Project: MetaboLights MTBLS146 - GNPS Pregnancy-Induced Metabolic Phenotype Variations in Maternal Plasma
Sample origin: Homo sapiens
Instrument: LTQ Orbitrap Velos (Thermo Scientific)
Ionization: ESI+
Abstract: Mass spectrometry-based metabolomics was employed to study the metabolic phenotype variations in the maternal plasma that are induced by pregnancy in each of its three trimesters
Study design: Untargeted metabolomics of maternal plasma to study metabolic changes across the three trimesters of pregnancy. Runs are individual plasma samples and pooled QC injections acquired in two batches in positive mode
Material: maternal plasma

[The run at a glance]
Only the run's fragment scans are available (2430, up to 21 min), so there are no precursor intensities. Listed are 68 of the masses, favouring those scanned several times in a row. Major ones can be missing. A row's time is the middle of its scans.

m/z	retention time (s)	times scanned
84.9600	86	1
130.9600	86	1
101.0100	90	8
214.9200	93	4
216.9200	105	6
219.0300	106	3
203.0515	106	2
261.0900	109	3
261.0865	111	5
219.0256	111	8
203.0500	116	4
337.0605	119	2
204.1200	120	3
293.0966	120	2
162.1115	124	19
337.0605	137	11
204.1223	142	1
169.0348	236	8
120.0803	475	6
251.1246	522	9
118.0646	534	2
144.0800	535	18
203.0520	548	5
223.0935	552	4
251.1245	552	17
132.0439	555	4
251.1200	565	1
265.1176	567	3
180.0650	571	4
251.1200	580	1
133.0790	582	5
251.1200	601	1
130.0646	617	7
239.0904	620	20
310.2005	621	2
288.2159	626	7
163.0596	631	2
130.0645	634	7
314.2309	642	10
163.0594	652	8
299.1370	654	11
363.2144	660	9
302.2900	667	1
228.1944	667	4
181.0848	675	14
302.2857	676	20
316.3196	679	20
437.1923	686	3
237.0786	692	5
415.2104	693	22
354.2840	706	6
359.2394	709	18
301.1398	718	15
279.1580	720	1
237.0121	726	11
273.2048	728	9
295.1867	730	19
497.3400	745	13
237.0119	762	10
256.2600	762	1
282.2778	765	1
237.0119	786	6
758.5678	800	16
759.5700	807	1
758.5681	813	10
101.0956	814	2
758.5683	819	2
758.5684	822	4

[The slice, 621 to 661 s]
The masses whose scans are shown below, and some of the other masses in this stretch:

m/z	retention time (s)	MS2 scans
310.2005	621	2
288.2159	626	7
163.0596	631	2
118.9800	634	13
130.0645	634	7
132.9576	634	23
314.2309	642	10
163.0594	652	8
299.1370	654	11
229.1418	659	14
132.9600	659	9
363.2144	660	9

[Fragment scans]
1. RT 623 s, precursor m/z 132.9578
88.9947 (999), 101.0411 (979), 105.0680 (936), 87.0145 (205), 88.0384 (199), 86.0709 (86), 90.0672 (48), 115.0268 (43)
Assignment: Reads as inorganic or metal-containing ion. A better scan would help confirm this.

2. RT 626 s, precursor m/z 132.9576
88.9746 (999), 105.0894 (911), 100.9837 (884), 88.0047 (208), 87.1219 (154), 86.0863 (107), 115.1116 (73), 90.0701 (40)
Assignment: Reads as inorganic or metal-containing ion. A better scan would help confirm this.

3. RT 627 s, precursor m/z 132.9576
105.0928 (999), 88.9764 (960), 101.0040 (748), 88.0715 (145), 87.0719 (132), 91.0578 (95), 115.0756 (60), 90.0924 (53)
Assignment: Reads as inorganic or metal-containing ion. A better scan would help confirm this.

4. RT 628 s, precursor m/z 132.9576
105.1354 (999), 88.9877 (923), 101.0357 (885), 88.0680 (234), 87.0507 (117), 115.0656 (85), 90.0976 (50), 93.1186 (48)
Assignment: Reads as inorganic or metal-containing ion. A better scan would help confirm this.

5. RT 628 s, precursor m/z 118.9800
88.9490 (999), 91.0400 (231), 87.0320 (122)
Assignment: Reads as inorganic or metal-containing ion. A better scan would help confirm this.

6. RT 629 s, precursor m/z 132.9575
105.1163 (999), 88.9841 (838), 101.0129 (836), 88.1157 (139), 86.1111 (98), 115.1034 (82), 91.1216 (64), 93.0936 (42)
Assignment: Reads as inorganic or metal-containing ion. A better scan would help confirm this.

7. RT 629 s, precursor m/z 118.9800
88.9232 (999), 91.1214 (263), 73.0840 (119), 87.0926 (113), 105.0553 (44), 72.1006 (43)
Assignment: Reads as inorganic or metal-containing ion. A better scan would help confirm this.

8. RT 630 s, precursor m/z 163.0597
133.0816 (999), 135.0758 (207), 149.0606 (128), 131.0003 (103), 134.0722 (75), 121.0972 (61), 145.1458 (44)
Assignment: Ion formula probably C6H11O5+. A better scan would help confirm this. Some main peaks are unassigned, so the spectrum may be mixed.

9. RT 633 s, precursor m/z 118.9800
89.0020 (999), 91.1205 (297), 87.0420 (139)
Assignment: Reads as inorganic or metal-containing ion. A better scan would help confirm this.

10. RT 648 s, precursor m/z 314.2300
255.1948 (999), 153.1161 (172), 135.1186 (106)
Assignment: Ion formula probably C17H32NO4+. A better scan would help confirm this.
Peak formulas, by exact mass:
- 255.1948: C15H27O3+ loss of C2H5NO

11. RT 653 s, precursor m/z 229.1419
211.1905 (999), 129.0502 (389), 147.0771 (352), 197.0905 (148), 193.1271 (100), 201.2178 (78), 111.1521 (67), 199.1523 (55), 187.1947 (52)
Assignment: Ion formula probably C12H21O4+. A better scan would help confirm this. Some main peaks are unassigned, so the spectrum may be mixed.

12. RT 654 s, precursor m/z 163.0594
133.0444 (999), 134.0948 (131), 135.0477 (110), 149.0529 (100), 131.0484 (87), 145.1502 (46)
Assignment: Ion formula probably C6H11O5+. A better scan would help confirm this. Some main peaks are unassigned, so the spectrum may be mixed.

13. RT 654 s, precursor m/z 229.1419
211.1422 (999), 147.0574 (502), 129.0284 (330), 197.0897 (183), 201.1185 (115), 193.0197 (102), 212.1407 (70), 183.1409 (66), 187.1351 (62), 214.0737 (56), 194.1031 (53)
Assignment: Ion formula probably C12H21O4+. A better scan would help confirm this. Some main peaks are unassigned, so the spectrum may be mixed.

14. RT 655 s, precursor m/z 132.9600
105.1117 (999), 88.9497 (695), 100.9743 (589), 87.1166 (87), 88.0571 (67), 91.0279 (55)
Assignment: Reads as inorganic or metal-containing ion. A better scan would help confirm this.

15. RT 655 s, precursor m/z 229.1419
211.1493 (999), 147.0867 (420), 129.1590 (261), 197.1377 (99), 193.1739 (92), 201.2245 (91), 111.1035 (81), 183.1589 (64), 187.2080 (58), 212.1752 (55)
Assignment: Ion formula probably C12H21O4+. A better scan would help confirm this. Some main peaks are unassigned, so the spectrum may be mixed.

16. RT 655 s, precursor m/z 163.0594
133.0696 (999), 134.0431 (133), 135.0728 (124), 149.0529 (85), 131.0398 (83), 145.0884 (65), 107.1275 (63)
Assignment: Ion formula probably C6H11O5+. A better scan would help confirm this. Some main peaks are unassigned, so the spectrum may be mixed.

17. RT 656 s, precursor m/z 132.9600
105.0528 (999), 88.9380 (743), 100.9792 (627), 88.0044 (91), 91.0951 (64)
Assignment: Reads as inorganic or metal-containing ion. A better scan would help confirm this.

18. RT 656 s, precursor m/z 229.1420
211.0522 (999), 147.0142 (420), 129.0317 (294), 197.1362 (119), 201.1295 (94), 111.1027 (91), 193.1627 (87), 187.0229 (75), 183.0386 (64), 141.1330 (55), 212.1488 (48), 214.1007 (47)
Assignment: Ion formula probably C12H21O4+. A better scan would help confirm this. Some main peaks are unassigned, so the spectrum may be mixed.

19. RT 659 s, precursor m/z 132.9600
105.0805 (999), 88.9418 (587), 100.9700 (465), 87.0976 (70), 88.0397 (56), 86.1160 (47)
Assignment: Reads as inorganic or metal-containing ion. A better scan would help confirm this.

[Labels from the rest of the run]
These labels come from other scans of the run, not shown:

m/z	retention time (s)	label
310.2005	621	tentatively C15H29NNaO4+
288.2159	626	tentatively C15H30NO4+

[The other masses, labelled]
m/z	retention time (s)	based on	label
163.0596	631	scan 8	tentatively C6H11O5+ (the spectrum may be mixed)
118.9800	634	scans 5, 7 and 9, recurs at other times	probably an inorganic or metal-containing ion (perhaps background, or a peak's tail)
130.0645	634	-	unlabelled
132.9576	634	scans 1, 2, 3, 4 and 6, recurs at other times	probably an inorganic or metal-containing ion (perhaps background, or a peak's tail)
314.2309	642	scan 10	tentatively C17H32NO4+
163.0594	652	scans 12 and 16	tentatively C6H11O5+ (the spectrum may be mixed)
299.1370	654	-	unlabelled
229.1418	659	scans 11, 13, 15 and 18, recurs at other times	tentatively C12H21O4+ (the spectrum may be mixed) (perhaps background, or a peak's tail)
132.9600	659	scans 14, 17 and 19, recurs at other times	probably an inorganic or metal-containing ion (perhaps background, or a peak's tail)
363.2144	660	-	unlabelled